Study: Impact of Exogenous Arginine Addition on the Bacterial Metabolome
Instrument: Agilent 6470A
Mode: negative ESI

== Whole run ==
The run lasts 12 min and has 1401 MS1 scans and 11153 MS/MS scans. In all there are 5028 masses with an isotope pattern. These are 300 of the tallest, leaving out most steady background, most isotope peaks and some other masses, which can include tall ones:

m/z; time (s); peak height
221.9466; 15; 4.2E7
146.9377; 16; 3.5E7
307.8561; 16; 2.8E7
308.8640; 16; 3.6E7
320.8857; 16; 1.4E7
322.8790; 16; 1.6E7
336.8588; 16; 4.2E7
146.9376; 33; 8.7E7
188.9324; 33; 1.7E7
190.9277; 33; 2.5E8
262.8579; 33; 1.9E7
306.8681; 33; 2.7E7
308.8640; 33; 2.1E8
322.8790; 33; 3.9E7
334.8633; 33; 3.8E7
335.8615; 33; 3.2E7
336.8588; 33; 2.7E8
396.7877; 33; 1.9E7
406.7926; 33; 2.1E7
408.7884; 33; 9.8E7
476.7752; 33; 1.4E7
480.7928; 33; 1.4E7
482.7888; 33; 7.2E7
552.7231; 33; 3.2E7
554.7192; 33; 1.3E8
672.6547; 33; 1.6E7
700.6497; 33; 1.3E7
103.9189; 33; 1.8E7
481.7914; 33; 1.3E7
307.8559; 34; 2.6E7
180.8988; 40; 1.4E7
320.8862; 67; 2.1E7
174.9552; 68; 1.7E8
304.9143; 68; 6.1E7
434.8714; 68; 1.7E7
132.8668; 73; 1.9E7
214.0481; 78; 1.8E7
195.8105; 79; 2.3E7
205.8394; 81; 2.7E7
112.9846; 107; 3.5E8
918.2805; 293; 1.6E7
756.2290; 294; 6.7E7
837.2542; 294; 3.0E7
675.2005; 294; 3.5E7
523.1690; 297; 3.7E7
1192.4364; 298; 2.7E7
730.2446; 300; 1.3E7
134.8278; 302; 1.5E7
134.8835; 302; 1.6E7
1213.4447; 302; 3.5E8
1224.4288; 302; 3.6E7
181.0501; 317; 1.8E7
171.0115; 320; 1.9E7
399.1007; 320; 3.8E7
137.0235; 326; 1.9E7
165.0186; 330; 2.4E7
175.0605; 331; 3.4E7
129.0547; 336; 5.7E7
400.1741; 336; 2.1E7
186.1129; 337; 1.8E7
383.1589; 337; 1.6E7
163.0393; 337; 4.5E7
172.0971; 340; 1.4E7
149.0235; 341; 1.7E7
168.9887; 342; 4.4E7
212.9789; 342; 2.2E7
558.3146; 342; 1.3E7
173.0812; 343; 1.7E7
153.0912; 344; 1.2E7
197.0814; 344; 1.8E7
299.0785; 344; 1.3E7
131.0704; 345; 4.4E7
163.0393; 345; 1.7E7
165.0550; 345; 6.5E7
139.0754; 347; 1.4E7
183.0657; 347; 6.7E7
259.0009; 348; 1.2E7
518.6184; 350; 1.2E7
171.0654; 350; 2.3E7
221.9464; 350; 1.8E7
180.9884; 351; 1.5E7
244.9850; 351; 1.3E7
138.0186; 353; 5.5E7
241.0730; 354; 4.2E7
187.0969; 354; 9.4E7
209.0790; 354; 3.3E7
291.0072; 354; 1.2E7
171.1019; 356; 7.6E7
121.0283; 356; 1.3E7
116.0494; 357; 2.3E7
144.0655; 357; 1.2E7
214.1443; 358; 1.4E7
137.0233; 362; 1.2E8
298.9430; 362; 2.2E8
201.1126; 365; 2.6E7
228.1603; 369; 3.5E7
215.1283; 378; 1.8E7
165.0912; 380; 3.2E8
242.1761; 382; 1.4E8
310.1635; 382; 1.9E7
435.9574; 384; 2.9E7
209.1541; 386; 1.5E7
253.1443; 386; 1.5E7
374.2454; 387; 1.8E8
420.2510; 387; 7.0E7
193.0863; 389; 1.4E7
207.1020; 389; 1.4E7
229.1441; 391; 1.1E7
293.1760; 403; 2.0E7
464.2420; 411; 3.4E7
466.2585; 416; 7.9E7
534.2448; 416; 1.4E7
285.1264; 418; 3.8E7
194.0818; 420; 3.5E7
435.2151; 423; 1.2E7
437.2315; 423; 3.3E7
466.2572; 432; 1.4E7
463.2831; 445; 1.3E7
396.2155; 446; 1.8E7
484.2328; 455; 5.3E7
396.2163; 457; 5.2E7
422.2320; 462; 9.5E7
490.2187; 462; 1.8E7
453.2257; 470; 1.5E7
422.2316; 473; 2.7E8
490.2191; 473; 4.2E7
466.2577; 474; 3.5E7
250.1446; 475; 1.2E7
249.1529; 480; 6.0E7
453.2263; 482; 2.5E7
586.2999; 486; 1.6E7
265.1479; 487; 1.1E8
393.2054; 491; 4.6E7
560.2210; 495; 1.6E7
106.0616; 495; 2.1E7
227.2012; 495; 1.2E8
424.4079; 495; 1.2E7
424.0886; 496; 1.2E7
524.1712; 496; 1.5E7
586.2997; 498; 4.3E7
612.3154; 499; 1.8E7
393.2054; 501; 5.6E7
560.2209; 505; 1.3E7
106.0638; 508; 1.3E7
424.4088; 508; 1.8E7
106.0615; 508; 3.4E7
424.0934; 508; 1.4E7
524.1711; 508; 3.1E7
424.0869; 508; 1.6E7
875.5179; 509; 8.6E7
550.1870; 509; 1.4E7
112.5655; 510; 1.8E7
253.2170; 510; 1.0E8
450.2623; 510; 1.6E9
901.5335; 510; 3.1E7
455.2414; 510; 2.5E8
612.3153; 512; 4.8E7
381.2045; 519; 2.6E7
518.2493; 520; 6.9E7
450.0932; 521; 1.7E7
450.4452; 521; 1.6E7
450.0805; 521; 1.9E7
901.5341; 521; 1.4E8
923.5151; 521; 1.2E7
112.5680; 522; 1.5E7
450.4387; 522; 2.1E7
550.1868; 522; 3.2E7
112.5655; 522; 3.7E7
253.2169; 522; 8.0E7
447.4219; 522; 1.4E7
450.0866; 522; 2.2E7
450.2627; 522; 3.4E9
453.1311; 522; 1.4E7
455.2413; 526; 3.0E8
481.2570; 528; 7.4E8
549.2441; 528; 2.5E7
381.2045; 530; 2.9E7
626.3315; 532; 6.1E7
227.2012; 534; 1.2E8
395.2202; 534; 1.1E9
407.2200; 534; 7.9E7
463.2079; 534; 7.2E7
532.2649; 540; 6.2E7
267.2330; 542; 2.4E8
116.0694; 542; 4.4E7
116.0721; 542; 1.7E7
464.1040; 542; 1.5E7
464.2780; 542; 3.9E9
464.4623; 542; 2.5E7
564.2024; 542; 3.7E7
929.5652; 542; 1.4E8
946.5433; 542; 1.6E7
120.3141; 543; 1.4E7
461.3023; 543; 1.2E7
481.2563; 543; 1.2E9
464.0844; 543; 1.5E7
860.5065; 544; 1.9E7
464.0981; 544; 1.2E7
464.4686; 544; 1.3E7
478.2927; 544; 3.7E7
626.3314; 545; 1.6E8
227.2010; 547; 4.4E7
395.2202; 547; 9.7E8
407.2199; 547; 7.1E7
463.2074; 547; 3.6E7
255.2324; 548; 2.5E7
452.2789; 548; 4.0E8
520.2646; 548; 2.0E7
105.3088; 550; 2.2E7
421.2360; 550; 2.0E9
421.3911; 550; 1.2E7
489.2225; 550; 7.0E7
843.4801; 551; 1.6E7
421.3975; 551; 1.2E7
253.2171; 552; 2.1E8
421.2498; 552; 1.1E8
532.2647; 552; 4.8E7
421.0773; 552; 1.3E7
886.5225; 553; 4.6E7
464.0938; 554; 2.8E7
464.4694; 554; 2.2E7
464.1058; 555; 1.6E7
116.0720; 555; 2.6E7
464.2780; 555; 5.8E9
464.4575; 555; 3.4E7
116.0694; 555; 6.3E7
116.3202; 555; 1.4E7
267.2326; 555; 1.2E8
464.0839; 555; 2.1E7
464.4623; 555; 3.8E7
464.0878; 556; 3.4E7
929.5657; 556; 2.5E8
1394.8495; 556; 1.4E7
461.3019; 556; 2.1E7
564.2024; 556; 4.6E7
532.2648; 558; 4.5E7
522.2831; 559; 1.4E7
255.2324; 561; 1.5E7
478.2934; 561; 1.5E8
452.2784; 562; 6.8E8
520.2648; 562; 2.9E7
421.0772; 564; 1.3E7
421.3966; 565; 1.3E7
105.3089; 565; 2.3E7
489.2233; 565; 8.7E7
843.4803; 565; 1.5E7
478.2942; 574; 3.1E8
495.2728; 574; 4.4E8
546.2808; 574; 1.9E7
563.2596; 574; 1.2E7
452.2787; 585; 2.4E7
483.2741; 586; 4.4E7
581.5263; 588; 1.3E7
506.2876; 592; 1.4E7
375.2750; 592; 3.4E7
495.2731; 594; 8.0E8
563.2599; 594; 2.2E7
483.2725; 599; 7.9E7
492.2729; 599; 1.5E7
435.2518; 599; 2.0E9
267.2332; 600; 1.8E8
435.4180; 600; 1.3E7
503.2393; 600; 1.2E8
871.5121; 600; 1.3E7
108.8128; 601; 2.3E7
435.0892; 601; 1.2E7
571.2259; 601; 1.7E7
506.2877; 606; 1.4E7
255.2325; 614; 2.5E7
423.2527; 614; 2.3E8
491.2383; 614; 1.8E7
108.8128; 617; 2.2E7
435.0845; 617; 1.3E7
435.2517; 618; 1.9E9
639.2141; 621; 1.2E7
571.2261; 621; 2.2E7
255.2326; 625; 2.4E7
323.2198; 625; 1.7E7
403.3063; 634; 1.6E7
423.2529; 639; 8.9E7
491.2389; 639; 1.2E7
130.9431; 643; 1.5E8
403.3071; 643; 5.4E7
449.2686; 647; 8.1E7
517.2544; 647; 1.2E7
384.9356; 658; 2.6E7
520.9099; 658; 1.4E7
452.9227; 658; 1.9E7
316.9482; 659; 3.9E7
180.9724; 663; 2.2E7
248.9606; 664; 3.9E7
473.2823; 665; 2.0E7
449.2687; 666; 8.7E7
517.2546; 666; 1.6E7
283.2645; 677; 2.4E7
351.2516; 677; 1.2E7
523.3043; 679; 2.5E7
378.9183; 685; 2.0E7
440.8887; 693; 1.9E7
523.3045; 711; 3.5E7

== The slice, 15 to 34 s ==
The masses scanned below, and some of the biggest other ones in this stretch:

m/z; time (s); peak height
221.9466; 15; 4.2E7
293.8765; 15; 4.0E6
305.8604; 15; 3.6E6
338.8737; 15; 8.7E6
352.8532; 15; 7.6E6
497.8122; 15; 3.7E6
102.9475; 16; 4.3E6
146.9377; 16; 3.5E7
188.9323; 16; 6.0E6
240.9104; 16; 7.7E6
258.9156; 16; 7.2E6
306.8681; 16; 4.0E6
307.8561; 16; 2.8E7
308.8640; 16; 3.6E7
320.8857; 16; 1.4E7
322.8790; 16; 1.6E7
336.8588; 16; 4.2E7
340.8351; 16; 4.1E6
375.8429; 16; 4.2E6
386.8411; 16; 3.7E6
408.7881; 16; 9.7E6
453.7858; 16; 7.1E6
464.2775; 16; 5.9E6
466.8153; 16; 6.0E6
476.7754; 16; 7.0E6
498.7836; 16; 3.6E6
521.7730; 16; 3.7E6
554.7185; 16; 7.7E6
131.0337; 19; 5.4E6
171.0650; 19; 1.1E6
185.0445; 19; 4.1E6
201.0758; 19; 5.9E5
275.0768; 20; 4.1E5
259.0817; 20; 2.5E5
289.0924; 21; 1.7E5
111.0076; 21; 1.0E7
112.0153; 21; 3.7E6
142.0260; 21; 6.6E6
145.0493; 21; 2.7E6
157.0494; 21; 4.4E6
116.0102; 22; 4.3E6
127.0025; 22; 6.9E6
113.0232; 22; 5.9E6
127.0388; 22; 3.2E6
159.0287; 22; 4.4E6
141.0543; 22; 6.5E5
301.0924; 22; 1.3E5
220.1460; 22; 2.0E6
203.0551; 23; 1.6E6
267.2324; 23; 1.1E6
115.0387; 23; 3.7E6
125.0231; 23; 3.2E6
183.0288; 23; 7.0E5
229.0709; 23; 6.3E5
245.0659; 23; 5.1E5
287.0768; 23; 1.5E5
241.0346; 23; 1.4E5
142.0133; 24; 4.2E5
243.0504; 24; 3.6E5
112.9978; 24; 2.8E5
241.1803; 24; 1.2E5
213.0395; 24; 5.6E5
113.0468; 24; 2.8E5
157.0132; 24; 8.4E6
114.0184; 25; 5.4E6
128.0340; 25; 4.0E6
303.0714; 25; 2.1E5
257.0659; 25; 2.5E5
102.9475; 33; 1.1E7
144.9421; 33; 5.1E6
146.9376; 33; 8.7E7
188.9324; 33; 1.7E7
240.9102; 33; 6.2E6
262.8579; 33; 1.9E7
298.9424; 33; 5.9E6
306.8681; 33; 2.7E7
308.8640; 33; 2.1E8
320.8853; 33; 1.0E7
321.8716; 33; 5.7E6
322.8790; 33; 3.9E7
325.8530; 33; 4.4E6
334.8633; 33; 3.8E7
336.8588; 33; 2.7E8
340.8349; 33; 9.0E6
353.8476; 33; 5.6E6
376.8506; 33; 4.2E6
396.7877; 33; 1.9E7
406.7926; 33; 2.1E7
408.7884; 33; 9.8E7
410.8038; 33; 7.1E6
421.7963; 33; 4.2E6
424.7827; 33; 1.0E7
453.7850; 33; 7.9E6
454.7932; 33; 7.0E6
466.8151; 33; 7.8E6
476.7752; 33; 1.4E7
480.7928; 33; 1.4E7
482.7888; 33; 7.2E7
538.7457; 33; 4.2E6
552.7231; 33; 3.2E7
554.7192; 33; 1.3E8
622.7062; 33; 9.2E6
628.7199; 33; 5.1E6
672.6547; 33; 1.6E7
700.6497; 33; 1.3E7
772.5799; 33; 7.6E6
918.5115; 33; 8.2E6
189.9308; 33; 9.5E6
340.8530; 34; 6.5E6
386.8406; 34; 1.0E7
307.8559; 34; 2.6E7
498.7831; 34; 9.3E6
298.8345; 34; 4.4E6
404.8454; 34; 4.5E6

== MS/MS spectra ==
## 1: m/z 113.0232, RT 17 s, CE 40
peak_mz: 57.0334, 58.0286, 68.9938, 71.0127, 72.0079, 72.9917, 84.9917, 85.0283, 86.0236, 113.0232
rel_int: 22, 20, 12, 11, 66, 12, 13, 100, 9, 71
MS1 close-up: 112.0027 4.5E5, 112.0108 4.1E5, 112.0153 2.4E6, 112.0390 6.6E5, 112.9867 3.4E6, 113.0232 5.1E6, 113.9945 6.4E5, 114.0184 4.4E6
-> Ion formula probably C5H5O3-. May be an in-source fragment. Confidence 0.83. The spectrum may be mixed.
Annotated peaks:
  57.0334 C3H5O- loss of C2O2
  71.0127 C3H3O2- loss of C2H2O
  72.9917 C2HO3- loss of C3H4
  84.9917 C3HO3- loss of C2H4
  85.0283 C4H5O2- loss of CO
  113.0232 precursor

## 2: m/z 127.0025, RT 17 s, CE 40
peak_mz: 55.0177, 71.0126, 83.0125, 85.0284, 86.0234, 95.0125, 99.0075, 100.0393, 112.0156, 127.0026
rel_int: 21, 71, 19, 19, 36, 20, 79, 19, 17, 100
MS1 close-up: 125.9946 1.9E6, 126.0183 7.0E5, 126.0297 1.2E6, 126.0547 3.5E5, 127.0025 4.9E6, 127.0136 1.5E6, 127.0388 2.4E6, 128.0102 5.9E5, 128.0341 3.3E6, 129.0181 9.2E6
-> Ion C5H3O4-, likely [M-H]- of C5H4O4; structure open. Confidence 0.81. The spectrum may be mixed.
Annotated peaks:
  55.0177 C3H3O- loss of C2O3
  71.0126 C3H3O2- loss of C2O2
  83.0125 C4H3O2- loss of CO2
  99.0075 C4H3O3- loss of CO
  127.0026 precursor

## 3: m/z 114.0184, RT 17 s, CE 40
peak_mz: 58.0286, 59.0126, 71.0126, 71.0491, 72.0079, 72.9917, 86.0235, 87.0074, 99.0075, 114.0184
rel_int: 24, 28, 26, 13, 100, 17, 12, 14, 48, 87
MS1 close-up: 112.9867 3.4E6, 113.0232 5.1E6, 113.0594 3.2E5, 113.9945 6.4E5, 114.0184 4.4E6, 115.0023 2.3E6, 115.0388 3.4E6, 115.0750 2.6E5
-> Ion formula probably C4H4NO3-. The call may need more than this one scan. Confidence 0.63.
Annotated peaks:
  58.0286 C2H4NO- loss of C2O2
  59.0126 C2H3O2- loss of C2HNO
  71.0126 C3H3O2- loss of HNCO
  72.0079 C2H2NO2- loss of C2H2O
  72.9917 C2HO3- loss of C2H3N
  86.0235 C3H4NO2- loss of CO
  87.0074 C3H3O3- loss of HCN
  114.0184 precursor
Candidates for C4H5NO3 [M-H]-, with the chance of each:
  1H-pyrrole-2,3,5-triol, Oc1cc(O)c(O)[nH]1, p=0.23
  N-acetyl-2-oxoacetamide, CC(=O)NC(=O)C=O, p=0.06
  1-hydroxypyrrole-2,4-diol, Oc1cc(O)n(O)c1, p=0.04
  not listed, p=0.67

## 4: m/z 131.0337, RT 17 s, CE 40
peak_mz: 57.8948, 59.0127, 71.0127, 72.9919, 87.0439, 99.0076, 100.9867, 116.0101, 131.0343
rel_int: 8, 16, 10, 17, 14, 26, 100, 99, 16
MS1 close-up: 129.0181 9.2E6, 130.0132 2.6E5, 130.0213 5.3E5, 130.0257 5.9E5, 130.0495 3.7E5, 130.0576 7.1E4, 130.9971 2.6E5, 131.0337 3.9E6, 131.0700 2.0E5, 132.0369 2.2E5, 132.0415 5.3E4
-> Ion C5H7O4-, likely [M-H]- of C5H8O4; structure open. Confidence 0.85.
Annotated peaks:
  59.0127 C2H3O2- loss of C3H4O2
  71.0127 C3H3O2- loss of C2H4O2
  72.9919 C2HO3- loss of C3H6O
  87.0439 C4H7O2- loss of CO2
  99.0076 C4H3O3- loss of CH4O
  100.9867 C3HO4- loss of C2H6
  131.0343 precursor
Candidates for C5H8O4 [M-H]-, with the chance of each:
  2-hydroxy-2-methyl-3-oxobutanoic acid, CC(=O)C(C)(O)C(=O)O, p=0.10
  methyl 2-hydroxy-4-oxobutanoate, COC(=O)C(O)CC=O, p=0.03
  methyl 2-(hydroperoxymethyl)prop-2-enoate, C=C(COO)C(=O)OC, p=0.03
  not listed, p=0.84

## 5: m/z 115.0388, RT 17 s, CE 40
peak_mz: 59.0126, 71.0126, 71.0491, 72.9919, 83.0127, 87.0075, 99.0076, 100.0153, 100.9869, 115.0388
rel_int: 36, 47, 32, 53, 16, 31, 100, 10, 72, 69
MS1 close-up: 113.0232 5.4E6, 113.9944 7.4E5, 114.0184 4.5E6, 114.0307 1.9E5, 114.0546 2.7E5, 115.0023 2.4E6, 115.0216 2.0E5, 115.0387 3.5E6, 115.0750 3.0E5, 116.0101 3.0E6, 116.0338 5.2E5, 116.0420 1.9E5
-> Ion formula probably C5H7O3-. Confidence 0.77.
Annotated peaks:
  59.0126 C2H3O2- loss of C3H4O
  71.0126 C3H3O2- loss of C2H4O
  71.0491 C4H7O- loss of CO2
  72.9919 C2HO3- loss of C3H6
  83.0127 C4H3O2- loss of CH4O
  87.0075 C3H3O3- loss of C2H4
  99.0076 C4H3O3- loss of CH4
  115.0388 precursor

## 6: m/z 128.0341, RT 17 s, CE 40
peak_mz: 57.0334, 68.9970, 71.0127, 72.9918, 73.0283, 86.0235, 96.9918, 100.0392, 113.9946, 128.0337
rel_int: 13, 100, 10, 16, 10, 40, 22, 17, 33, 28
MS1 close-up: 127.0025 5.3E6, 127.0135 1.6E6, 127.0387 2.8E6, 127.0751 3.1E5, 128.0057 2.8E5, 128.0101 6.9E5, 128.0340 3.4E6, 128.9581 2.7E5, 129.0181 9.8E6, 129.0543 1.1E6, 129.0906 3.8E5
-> Ion formula probably C5H6NO3-. Confidence 0.77.
Annotated peaks:
  57.0334 C3H5O- loss of C2HNO2
  68.9970 C3HO2- loss of C2H5NO
  71.0127 C3H3O2- loss of C2H3NO
  72.9918 C2HO3- loss of C3H5N
  73.0283 C3H5O2- loss of C2HNO
  86.0235 C3H4NO2- loss of C2H2O
  96.9918 C4HO3- loss of CH5N
  100.0392 C4H6NO2- loss of CO
  128.0337 precursor

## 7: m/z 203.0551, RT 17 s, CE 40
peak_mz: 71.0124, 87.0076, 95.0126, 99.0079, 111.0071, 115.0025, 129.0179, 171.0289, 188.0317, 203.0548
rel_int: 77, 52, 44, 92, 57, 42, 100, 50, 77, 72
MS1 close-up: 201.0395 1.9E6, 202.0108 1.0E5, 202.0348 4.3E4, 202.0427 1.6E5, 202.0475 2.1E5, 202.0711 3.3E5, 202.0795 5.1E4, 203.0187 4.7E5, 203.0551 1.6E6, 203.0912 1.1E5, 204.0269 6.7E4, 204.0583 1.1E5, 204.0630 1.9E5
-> Ion formula probably C8H11O6-. Confidence 0.88.
Annotated peaks:
  71.0124 C3H3O2- loss of C5H8O4
  87.0076 C3H3O3- loss of C5H8O3
  95.0126 C5H3O2- loss of C3H8O4
  99.0079 C4H3O3- loss of C4H8O3
  111.0071 C5H3O3- loss of C3H8O3
  115.0025 C4H3O4- loss of C4H8O2
  129.0179 C5H5O4- loss of C3H6O2
  171.0289 C7H7O5- loss of CH4O
  203.0548 precursor

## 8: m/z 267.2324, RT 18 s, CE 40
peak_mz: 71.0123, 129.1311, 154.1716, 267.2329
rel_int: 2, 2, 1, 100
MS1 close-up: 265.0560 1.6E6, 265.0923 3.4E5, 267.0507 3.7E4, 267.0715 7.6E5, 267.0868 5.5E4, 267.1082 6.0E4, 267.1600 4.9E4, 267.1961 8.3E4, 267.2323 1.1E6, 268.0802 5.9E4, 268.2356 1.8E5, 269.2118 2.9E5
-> Ion formula probably C17H31O2-. A better scan would help confirm this. Confidence 0.73.
Annotated peaks:
  71.0123 C3H3O2- loss of C14H28
  267.2329 precursor

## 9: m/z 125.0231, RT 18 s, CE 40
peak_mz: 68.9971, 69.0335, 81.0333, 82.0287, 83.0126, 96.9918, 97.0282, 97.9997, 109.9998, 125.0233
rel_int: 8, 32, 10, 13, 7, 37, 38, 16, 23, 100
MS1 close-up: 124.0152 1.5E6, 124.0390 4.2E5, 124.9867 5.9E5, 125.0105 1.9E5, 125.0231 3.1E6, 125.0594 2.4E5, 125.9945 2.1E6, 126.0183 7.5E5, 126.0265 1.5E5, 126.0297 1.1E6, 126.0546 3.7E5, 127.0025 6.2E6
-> Ion C6H5O3-, likely [M-H]- of C6H6O3; structure open. Confidence 0.85.
Annotated peaks:
  68.9971 C3HO2- loss of C3H4O
  69.0335 C4H5O- loss of C2O2
  81.0333 C5H5O- loss of CO2
  83.0126 C4H3O2- loss of C2H2O
  96.9918 C4HO3- loss of C2H4
  97.0282 C5H5O2- loss of CO
  125.0233 precursor
Candidates for C6H6O3 [M-H]-, with the chance of each:
  Hydroxyquinol, Oc1ccc(O)c(O)c1, p=0.12
  not listed, p=0.88

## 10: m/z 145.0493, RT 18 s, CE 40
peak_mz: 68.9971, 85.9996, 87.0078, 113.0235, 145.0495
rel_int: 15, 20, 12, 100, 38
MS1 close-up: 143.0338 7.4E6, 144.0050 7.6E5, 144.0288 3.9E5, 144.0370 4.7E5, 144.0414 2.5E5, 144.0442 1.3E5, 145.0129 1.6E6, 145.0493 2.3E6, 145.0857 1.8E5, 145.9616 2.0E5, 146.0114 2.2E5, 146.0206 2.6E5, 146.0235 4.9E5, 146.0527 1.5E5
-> Ion formula probably C6H9O4-. Confidence 0.90.
Annotated peaks:
  68.9971 C3HO2- loss of C3H8O2
  87.0078 C3H3O3- loss of C3H6O
  113.0235 C5H5O3- loss of CH4O
  145.0495 precursor

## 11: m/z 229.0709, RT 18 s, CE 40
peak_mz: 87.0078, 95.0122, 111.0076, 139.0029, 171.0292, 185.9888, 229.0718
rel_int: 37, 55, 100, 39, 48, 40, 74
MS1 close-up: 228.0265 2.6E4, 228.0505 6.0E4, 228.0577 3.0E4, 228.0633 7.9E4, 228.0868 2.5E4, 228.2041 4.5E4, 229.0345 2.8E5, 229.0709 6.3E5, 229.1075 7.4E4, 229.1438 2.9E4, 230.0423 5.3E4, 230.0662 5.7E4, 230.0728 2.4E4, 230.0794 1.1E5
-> Ion formula probably C10H13O6-. A better scan would help confirm this. Confidence 0.75.
Annotated peaks:
  87.0078 C3H3O3- loss of C7H10O3
  95.0122 C5H3O2- loss of C5H10O4
  111.0076 C5H3O3- loss of C5H10O3
  171.0292 C7H7O5- loss of C3H6O
  229.0718 precursor

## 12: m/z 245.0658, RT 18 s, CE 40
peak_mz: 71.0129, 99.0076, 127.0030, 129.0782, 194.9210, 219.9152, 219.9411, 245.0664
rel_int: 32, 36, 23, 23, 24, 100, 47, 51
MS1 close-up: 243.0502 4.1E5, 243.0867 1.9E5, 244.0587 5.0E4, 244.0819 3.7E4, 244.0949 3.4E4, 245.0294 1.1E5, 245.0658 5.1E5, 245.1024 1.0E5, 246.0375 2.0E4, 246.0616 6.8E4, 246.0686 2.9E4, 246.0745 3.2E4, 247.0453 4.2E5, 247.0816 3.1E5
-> Ion formula probably C10H13O7-. Another ion of the same compound would help confirm this. Much of the strong signal is not assigned to this ion.

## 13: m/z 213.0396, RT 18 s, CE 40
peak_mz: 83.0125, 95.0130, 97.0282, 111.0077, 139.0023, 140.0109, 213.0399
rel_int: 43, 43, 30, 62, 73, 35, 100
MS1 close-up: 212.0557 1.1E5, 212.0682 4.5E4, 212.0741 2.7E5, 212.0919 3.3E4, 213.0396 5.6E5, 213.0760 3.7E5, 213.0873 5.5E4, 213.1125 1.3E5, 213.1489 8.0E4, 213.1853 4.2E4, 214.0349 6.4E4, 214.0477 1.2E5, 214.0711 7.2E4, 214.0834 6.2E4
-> Ion formula probably C9H9O6-. Confidence 0.76. The spectrum may be mixed.
Annotated peaks:
  83.0125 C4H3O2- loss of C5H6O4
  95.0130 C5H3O2- loss of C4H6O4
  97.0282 C5H5O2- loss of C4H4O4
  111.0077 C5H3O3- loss of C4H6O3
  213.0399 precursor

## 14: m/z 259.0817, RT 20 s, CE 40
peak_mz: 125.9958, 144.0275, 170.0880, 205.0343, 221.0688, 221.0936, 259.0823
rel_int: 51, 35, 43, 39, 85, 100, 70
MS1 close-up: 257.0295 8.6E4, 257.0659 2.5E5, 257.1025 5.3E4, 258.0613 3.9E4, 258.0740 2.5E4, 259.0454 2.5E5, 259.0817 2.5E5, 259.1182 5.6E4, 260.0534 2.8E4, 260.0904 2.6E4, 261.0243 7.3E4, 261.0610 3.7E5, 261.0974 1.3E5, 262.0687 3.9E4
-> Ion formula probably C11H15O7-. Another ion of the same compound would help confirm this. The spectrum may be mixed.

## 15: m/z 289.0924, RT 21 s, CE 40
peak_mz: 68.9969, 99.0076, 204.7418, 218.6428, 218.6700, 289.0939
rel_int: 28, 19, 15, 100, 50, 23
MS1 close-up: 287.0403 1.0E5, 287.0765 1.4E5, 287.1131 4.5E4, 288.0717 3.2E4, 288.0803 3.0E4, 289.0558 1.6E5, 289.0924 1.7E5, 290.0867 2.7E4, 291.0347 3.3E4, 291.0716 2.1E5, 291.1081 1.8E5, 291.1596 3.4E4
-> Ion formula probably C12H17O8-. Another ion of the same compound would help confirm this. Much of the strong signal is not assigned to this ion.

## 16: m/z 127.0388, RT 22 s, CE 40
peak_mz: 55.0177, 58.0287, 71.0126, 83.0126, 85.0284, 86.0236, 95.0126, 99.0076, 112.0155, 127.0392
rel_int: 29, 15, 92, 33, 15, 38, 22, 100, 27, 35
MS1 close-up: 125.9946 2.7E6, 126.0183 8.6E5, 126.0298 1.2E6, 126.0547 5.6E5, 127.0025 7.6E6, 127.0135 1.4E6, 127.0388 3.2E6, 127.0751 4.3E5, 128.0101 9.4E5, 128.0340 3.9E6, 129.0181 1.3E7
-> Ion formula C6H7O3-; adduct and structure open. Confidence 0.91.
Annotated peaks:
  55.0177 C3H3O- loss of C3H4O2
  71.0126 C3H3O2- loss of C3H4O
  83.0126 C4H3O2- loss of C2H4O
  85.0284 C4H5O2- loss of C2H2O
  95.0126 C5H3O2- loss of CH4O
  99.0076 C4H3O3- loss of C2H4
  127.0392 precursor

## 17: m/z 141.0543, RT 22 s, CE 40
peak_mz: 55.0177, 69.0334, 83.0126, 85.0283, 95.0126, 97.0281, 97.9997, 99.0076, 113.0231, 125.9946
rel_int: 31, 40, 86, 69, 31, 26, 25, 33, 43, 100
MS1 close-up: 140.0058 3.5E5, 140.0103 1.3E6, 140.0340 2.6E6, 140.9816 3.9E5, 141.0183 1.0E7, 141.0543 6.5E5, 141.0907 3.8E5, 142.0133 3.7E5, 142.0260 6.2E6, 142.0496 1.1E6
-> Precursor loses C2H4 to 113.0231, C3H6 to 99.0076, C2H6O to 95.0126. Formula: undetermined. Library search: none. The spectrum may be mixed.

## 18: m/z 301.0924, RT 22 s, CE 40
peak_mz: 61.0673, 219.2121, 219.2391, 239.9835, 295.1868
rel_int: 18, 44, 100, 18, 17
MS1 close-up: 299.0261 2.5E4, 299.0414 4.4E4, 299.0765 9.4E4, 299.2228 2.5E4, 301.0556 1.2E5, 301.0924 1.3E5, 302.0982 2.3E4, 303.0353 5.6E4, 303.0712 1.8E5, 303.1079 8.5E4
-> Ion formula probably C13H17O8-. Another ion of the same compound would help confirm this. Much of the strong signal is not assigned to this ion.

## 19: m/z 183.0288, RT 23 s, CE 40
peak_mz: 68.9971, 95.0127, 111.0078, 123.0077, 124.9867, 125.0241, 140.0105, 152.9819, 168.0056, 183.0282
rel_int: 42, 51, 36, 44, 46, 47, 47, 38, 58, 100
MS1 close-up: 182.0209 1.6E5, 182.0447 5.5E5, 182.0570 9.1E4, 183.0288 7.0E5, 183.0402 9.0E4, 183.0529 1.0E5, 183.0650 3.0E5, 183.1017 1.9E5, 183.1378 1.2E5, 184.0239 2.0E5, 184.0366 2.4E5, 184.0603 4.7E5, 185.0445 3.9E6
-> Ion formula C8H7O5-; adduct and structure open. Confidence 0.92.
Annotated peaks:
  68.9971 C3HO2- loss of C5H6O3
  95.0127 C5H3O2- loss of C3H4O3
  111.0078 C5H3O3- loss of C3H4O2
  125.0241 C6H5O3- loss of C2H2O2
  183.0282 precursor

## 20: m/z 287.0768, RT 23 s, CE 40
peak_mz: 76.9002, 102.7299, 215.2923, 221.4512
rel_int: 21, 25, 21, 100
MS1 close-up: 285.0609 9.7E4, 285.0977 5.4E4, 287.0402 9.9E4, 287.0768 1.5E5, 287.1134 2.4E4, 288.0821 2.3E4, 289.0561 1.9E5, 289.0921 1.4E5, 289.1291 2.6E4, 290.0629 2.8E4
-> Ion formula probably C10H16NaO8-. Another ion of the same compound would help confirm this. Much of the strong signal is not assigned to this ion.

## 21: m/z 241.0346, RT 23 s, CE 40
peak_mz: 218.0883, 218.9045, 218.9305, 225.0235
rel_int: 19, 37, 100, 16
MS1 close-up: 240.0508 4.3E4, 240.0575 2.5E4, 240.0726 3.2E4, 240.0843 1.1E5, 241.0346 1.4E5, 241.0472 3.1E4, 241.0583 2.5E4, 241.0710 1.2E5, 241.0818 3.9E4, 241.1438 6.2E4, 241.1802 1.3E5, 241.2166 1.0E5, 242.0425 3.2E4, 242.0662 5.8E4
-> Reads as inorganic or metal-containing ion. Confidence 0.65. The spectrum may be mixed.

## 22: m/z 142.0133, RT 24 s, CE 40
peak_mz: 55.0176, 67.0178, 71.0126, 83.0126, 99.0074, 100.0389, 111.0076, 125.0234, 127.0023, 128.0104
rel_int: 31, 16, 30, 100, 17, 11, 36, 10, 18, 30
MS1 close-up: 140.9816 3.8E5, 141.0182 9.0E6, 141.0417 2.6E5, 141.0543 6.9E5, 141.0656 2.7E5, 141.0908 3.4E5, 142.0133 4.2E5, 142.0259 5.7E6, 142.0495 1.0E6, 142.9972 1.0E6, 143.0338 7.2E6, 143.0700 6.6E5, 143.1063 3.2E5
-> Tentative formulas, best first: C5H4NO4-, score 0.82. If right, neutral C5H5NO4, [M-H]-. If C5H4NO4-: fragment formulas: 99.0074 C4H3O3-, 83.0126 C4H3O2-, 71.0126 C3H3O2-, 67.0178 C4H3O-, 55.0176 C3H3O-. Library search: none. The spectrum may be mixed.

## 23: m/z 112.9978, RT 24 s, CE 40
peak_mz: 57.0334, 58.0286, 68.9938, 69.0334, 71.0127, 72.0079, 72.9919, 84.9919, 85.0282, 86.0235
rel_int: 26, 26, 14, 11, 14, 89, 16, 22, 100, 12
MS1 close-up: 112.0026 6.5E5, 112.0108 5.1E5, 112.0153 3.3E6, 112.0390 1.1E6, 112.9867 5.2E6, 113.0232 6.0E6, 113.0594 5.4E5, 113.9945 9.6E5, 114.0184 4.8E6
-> Ion formula probably C3HN2O3-. A better scan would help confirm this. Much of the strong signal is not assigned to this ion. The spectrum may be mixed.

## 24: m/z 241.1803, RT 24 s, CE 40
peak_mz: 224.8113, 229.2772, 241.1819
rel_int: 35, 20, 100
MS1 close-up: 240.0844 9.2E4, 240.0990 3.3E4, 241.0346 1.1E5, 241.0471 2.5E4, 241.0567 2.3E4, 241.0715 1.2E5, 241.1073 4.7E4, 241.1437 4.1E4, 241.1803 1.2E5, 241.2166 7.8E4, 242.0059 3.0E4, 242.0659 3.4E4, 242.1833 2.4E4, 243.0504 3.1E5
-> Ion formula probably C14H25O3-. A better scan would help confirm this. The spectrum may be mixed.

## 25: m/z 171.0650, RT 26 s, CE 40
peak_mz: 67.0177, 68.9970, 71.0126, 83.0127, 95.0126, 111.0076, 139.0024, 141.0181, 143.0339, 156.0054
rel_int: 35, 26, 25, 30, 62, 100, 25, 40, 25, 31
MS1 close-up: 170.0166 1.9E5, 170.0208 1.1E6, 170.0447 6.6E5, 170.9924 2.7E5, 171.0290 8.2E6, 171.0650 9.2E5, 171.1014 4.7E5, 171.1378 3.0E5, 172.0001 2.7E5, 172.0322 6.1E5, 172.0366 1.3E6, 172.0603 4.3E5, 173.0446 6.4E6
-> Ion formula probably C8H11O4-. Confidence 0.83. The spectrum may be mixed.
Annotated peaks:
  67.0177 C4H3O- loss of C4H8O3
  68.9970 C3HO2- loss of C5H10O2
  71.0126 C3H3O2- loss of C5H8O2
  83.0127 C4H3O2- loss of C4H8O2
  95.0126 C5H3O2- loss of C3H8O2
  111.0076 C5H3O3- loss of C3H8O
  141.0181 C6H5O4- loss of C2H6
  143.0339 C6H7O4- loss of C2H4

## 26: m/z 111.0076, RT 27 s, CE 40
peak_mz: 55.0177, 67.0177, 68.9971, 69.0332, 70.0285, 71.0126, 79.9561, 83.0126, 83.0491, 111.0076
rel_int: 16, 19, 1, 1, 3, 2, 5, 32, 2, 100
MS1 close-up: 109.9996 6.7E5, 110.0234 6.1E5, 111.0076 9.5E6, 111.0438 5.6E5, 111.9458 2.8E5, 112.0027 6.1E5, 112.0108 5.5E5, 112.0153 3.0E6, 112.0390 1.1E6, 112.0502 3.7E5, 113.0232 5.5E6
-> Ion formula probably C5H3O3-. Confidence 0.75.
Annotated peaks:
  55.0177 C3H3O- loss of C2O2
  67.0177 C4H3O- loss of CO2
  83.0126 C4H3O2- loss of CO
  111.0076 precursor

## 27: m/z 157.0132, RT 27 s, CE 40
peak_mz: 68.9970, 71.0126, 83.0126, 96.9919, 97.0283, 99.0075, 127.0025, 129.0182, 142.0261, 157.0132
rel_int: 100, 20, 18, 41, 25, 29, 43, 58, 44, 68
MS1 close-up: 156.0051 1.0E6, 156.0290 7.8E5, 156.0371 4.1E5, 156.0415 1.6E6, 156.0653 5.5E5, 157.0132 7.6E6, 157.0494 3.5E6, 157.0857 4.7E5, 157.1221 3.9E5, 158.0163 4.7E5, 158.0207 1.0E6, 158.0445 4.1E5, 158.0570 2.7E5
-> Ion formula C6H5O5-; adduct and structure open. Confidence 0.91.
Annotated peaks:
  68.9970 C3HO2- loss of C3H4O3
  71.0126 C3H3O2- loss of C3H2O3
  83.0126 C4H3O2- loss of C2H2O3
  96.9919 C4HO3- loss of C2H4O2
  99.0075 C4H3O3- loss of C2H2O2
  127.0025 C5H3O4- loss of CH2O
  129.0182 C5H5O4- loss of CO
  157.0132 precursor

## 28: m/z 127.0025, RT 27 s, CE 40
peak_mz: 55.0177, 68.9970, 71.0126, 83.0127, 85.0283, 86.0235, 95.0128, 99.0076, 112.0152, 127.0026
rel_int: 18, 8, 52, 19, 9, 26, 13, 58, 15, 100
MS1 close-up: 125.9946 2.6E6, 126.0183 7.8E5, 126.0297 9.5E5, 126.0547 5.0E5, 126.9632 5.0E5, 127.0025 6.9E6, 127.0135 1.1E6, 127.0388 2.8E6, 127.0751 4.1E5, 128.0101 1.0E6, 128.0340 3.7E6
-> Ion C5H3O4-, likely [M-H]- of C5H4O4; structure open. Confidence 0.81.
Annotated peaks:
  55.0177 C3H3O- loss of C2O3
  68.9970 C3HO2- loss of C2H2O2
  71.0126 C3H3O2- loss of C2O2
  83.0127 C4H3O2- loss of CO2
  99.0076 C4H3O3- loss of CO
  127.0026 precursor

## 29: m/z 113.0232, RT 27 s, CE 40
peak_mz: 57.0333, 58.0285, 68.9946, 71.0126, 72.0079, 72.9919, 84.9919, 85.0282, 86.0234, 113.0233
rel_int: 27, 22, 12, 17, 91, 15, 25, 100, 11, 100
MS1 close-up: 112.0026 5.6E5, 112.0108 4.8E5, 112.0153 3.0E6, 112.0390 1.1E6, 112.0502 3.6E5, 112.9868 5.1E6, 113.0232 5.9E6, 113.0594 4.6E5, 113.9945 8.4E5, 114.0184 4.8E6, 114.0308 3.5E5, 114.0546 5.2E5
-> Ion formula probably C5H5O3-. May be an in-source fragment. Confidence 0.76. The spectrum may be mixed.
Annotated peaks:
  57.0333 C3H5O- loss of C2O2
  71.0126 C3H3O2- loss of C2H2O
  72.9919 C2HO3- loss of C3H4
  84.9919 C3HO3- loss of C2H4
  85.0282 C4H5O2- loss of CO
  113.0233 precursor

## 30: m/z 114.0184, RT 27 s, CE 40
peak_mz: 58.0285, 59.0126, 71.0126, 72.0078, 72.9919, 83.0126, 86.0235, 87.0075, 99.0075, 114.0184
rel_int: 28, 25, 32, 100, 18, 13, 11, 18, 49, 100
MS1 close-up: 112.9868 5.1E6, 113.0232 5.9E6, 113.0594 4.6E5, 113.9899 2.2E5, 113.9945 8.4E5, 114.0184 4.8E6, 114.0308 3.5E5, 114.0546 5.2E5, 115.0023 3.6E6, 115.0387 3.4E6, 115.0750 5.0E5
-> Precursor loses HCN to 87.0075, CO to 86.0235, C2H2O to 72.0078, HNCO to 71.0126. Tentative formulas, best first: C4H4NO3-, score 0.84. If right, neutral C4H5NO3, [M-H]-. If C4H4NO3-: peaks explained: 87.0075 C3H3O3-, 86.0235 C3H4NO2-, 72.9919 C2HO3-, 72.0078 C2H2NO2-, 71.0126 C3H3O2-, 59.0126 C2H3O2-, 58.0285 C2H4NO-. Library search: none.

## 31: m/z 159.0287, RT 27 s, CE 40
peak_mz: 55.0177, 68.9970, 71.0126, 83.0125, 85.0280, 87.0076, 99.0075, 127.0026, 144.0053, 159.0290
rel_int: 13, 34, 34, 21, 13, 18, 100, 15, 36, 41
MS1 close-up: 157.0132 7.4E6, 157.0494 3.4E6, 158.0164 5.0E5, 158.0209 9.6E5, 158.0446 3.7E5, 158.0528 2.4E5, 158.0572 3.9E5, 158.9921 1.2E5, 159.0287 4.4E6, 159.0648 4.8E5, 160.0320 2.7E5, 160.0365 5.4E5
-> Ion formula C6H7O5-; adduct and structure open. Confidence 0.92.
Annotated peaks:
  55.0177 C3H3O- loss of C3H4O4
  68.9970 C3HO2- loss of C3H6O3
  71.0126 C3H3O2- loss of C3H4O3
  83.0125 C4H3O2- loss of C2H4O3
  85.0280 C4H5O2- loss of C2H2O3
  87.0076 C3H3O3- loss of C3H4O2
  99.0075 C4H3O3- loss of C2H4O2
  127.0026 C5H3O4- loss of CH4O
  159.0290 precursor

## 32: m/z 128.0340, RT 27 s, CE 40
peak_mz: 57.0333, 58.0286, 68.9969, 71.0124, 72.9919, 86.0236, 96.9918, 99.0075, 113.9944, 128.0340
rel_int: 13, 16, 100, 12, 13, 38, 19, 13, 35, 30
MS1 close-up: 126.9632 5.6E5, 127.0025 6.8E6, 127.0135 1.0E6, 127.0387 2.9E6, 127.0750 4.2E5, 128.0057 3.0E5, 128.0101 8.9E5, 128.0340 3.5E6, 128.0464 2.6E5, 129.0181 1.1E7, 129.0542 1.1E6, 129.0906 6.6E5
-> Ion formula probably C5H6NO3-. Confidence 0.77.
Annotated peaks:
  57.0333 C3H5O- loss of C2HNO2
  58.0286 C2H4NO- loss of C3H2O2
  68.9969 C3HO2- loss of C2H5NO
  71.0124 C3H3O2- loss of C2H3NO
  72.9919 C2HO3- loss of C3H5N
  86.0236 C3H4NO2- loss of C2H2O
  96.9918 C4HO3- loss of CH5N
  99.0075 C4H3O3- loss of CH3N
  128.0340 precursor

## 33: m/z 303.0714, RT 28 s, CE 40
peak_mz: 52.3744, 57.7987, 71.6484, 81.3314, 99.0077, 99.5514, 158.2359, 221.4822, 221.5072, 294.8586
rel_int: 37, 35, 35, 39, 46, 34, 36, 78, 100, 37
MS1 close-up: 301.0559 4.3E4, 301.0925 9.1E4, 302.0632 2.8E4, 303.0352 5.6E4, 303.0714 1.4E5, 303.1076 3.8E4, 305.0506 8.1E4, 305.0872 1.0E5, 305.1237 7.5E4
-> Ion formula probably C12H15O9-. Another ion of the same compound would help confirm this. Much of the strong signal is not assigned to this ion.

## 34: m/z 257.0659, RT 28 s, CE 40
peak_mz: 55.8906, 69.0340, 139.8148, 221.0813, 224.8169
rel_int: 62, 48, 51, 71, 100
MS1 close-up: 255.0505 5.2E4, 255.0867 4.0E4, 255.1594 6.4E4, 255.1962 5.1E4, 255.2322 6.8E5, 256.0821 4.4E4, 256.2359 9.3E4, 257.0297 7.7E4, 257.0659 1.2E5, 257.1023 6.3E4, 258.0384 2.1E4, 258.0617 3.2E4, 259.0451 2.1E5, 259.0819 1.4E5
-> Ion formula probably C11H13O7-. Another ion of the same compound would help confirm this. The spectrum may be mixed.

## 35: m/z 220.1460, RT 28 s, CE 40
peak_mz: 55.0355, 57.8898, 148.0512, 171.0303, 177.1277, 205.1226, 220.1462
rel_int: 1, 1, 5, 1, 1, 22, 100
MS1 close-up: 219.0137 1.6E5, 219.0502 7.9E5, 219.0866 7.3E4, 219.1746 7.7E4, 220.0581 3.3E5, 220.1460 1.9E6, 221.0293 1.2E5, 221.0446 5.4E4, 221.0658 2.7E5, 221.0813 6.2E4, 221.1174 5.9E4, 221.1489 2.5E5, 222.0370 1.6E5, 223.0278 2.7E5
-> Tentative formulas, best first: C12H18N3O-, score 0.67. If right, neutral C12H19N3O, [M-H]-. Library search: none.

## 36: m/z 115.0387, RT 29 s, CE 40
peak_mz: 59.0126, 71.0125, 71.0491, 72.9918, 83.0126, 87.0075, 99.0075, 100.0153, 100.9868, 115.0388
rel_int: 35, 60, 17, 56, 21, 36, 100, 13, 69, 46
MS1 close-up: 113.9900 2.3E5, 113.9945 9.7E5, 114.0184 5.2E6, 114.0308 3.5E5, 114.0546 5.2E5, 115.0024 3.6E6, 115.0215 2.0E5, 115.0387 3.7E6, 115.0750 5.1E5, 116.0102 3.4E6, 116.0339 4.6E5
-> Ion formula probably C5H7O3-. Confidence 0.77. The spectrum may be mixed.
Annotated peaks:
  59.0126 C2H3O2- loss of C3H4O
  71.0125 C3H3O2- loss of C2H4O
  71.0491 C4H7O- loss of CO2
  72.9918 C2HO3- loss of C3H6
  83.0126 C4H3O2- loss of CH4O
  87.0075 C3H3O3- loss of C2H4
  99.0075 C4H3O3- loss of CH4
  115.0388 precursor

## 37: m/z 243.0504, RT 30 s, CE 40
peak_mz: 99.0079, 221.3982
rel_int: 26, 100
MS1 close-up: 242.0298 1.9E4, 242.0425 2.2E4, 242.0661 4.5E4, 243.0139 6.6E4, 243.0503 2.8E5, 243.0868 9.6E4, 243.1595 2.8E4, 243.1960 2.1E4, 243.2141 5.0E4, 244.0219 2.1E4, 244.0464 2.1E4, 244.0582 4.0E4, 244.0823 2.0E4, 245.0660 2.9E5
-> Ion formula C10H11O7-; adduct and structure open. A better scan would help confirm this. Much of the strong signal is not assigned to this ion.

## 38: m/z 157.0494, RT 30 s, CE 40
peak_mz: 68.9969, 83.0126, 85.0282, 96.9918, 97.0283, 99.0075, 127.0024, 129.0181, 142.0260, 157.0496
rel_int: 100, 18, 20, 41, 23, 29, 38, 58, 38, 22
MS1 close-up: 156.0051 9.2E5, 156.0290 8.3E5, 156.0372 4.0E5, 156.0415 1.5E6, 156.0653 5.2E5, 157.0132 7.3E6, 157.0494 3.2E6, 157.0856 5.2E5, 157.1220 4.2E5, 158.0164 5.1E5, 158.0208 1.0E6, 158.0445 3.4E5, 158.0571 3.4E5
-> Ion formula probably C7H9O4-. Another ion of the same compound would help confirm this. Confidence 0.70. The spectrum may be mixed.
Annotated peaks:
  68.9969 C3HO2- loss of C4H8O2
  83.0126 C4H3O2- loss of C3H6O2
  85.0282 C4H5O2- loss of C3H4O2
  96.9918 C4HO3- loss of C3H8O
  97.0283 C5H5O2- loss of C2H4O2
  99.0075 C4H3O3- loss of C3H6O
  127.0024 C5H3O4- loss of C2H6
  129.0181 C5H5O4- loss of C2H4
  157.0496 precursor

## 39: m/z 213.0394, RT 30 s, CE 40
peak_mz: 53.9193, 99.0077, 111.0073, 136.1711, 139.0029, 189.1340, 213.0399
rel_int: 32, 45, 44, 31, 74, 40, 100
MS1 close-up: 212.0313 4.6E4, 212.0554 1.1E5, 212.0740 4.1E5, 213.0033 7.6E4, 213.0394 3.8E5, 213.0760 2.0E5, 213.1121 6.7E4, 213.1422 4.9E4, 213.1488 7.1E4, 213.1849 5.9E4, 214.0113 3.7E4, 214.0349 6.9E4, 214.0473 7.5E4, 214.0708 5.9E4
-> Ion formula probably C9H9O6-. A better scan would help confirm this. Confidence 0.89. The spectrum may be mixed.
Annotated peaks:
  99.0077 C4H3O3- loss of C5H6O3
  111.0073 C5H3O3- loss of C4H6O3
  213.0399 precursor

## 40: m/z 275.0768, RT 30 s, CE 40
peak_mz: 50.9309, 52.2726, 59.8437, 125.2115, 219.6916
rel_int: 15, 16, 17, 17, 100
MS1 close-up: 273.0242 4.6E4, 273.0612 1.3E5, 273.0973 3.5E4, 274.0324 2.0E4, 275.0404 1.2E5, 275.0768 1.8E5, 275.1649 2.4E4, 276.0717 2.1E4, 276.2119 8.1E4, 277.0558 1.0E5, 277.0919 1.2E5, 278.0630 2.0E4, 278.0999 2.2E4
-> Ion formula C11H15O8-; adduct and structure open. A better scan would help confirm this. Much of the strong signal is not assigned to this ion.

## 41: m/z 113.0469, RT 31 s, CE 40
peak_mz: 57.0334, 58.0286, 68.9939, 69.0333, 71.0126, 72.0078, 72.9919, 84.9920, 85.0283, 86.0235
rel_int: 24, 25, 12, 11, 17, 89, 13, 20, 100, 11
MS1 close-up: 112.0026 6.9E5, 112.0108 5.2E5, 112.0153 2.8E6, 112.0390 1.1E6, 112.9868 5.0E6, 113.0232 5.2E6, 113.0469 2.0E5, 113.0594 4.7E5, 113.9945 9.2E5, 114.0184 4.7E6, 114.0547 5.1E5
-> Ion formula probably C3H5N4O-. Confidence 0.61. The spectrum may be mixed.
Annotated peaks:
  58.0286 C2H4NO- loss of CHN3

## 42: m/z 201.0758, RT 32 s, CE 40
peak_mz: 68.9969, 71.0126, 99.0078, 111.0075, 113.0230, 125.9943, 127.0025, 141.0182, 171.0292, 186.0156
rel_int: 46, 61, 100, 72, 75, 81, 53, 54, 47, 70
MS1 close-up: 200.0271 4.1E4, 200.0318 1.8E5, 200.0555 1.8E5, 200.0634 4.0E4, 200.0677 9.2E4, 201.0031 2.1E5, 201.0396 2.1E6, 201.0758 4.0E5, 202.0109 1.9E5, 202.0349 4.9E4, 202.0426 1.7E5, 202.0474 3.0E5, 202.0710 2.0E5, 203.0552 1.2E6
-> Ion formula probably C9H13O5-. Another ion of the same compound would help confirm this. Confidence 0.74. The spectrum may be mixed.
Annotated peaks:
  68.9969 C3HO2- loss of C6H12O3
  71.0126 C3H3O2- loss of C6H10O3
  99.0078 C4H3O3- loss of C5H10O2
  111.0075 C5H3O3- loss of C4H10O2
  113.0230 C5H5O3- loss of C4H8O2
  127.0025 C5H3O4- loss of C4H10O
  141.0182 C6H5O4- loss of C3H8O
  171.0292 C7H7O5- loss of C2H6

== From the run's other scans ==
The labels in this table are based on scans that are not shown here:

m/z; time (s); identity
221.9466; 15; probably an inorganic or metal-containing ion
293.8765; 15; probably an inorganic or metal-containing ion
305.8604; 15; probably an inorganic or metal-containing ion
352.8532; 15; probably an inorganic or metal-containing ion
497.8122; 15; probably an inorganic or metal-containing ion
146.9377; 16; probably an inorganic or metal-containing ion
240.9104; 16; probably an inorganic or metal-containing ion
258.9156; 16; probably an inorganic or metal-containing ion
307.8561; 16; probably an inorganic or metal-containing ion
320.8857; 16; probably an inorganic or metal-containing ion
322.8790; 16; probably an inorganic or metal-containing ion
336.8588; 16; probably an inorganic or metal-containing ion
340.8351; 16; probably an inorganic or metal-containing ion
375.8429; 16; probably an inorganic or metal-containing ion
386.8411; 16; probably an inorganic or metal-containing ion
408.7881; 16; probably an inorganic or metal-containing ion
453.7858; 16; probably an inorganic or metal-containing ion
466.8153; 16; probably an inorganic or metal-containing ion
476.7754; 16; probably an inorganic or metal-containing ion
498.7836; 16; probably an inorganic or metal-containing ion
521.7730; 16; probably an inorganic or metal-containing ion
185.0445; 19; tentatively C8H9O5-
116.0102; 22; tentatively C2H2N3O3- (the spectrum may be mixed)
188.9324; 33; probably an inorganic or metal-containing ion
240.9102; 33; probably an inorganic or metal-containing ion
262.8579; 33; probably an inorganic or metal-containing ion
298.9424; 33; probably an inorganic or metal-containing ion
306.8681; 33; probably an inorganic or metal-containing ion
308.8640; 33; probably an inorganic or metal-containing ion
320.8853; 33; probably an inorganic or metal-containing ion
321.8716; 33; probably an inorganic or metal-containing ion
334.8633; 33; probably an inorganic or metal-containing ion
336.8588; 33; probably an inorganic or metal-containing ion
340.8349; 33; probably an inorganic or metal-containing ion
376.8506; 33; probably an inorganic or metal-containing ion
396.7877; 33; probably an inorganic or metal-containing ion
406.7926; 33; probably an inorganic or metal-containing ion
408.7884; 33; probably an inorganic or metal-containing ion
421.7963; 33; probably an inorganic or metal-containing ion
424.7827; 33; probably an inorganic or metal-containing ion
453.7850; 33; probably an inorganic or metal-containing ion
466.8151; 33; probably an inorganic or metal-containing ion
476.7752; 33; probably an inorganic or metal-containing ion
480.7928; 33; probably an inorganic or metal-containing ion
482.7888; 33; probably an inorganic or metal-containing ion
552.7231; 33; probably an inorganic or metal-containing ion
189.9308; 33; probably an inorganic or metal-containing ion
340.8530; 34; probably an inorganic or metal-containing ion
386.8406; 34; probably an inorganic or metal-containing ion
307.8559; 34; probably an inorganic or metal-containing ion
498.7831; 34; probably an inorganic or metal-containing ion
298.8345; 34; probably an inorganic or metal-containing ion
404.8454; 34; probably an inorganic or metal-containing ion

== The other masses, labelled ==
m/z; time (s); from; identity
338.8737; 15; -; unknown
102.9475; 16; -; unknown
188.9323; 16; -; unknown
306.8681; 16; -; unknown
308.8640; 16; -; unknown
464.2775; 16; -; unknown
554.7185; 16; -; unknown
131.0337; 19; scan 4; probably C5H8O4 [M-H]-
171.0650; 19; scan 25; tentatively C8H11O4- (the spectrum may be mixed)
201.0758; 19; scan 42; tentatively C9H13O5- (the spectrum may be mixed)
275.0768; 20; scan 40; probably C11H15O8- (the spectrum may be mixed)
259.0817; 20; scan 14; tentatively C11H15O7- (the spectrum may be mixed)
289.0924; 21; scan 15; tentatively C12H17O8- (the spectrum may be mixed)
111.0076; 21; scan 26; tentatively C5H3O3-
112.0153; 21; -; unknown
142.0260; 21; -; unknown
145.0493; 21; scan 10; tentatively C6H9O4-
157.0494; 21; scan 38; tentatively C7H9O4- (the spectrum may be mixed)
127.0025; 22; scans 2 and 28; probably C5H4O4 [M-H]- (the spectrum may be mixed)
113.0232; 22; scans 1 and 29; tentatively C5H5O3- (the spectrum may be mixed)
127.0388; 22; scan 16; C6H7O3-
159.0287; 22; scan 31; C6H7O5-
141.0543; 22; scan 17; unknown
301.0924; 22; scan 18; tentatively C13H17O8- (the spectrum may be mixed)
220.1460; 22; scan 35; unknown
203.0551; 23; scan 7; tentatively C8H11O6-
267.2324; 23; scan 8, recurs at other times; tentatively C17H31O2- (perhaps background, or a peak's tail)
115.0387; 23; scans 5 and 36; tentatively C5H7O3-
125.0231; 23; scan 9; probably C6H6O3 [M-H]-
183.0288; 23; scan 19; C8H7O5-
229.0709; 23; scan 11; tentatively C10H13O6-
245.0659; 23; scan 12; tentatively C10H13O7- (the spectrum may be mixed)
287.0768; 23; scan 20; tentatively C10H16NaO8- (the spectrum may be mixed)
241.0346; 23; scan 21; probably an inorganic or metal-containing ion
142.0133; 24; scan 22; unknown
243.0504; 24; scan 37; probably C10H11O7- (the spectrum may be mixed)
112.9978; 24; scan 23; tentatively C3HN2O3- (the spectrum may be mixed)
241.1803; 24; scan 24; tentatively C14H25O3- (the spectrum may be mixed)
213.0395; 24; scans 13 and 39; tentatively C9H9O6- (the spectrum may be mixed)
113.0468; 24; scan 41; tentatively C3H5N4O- (the spectrum may be mixed)
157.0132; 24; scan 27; C6H5O5-
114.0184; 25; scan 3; tentatively C4H4NO3-
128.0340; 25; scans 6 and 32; tentatively C5H6NO3-
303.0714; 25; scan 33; tentatively C12H15O9- (the spectrum may be mixed)
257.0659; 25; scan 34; tentatively C11H13O7- (the spectrum may be mixed)
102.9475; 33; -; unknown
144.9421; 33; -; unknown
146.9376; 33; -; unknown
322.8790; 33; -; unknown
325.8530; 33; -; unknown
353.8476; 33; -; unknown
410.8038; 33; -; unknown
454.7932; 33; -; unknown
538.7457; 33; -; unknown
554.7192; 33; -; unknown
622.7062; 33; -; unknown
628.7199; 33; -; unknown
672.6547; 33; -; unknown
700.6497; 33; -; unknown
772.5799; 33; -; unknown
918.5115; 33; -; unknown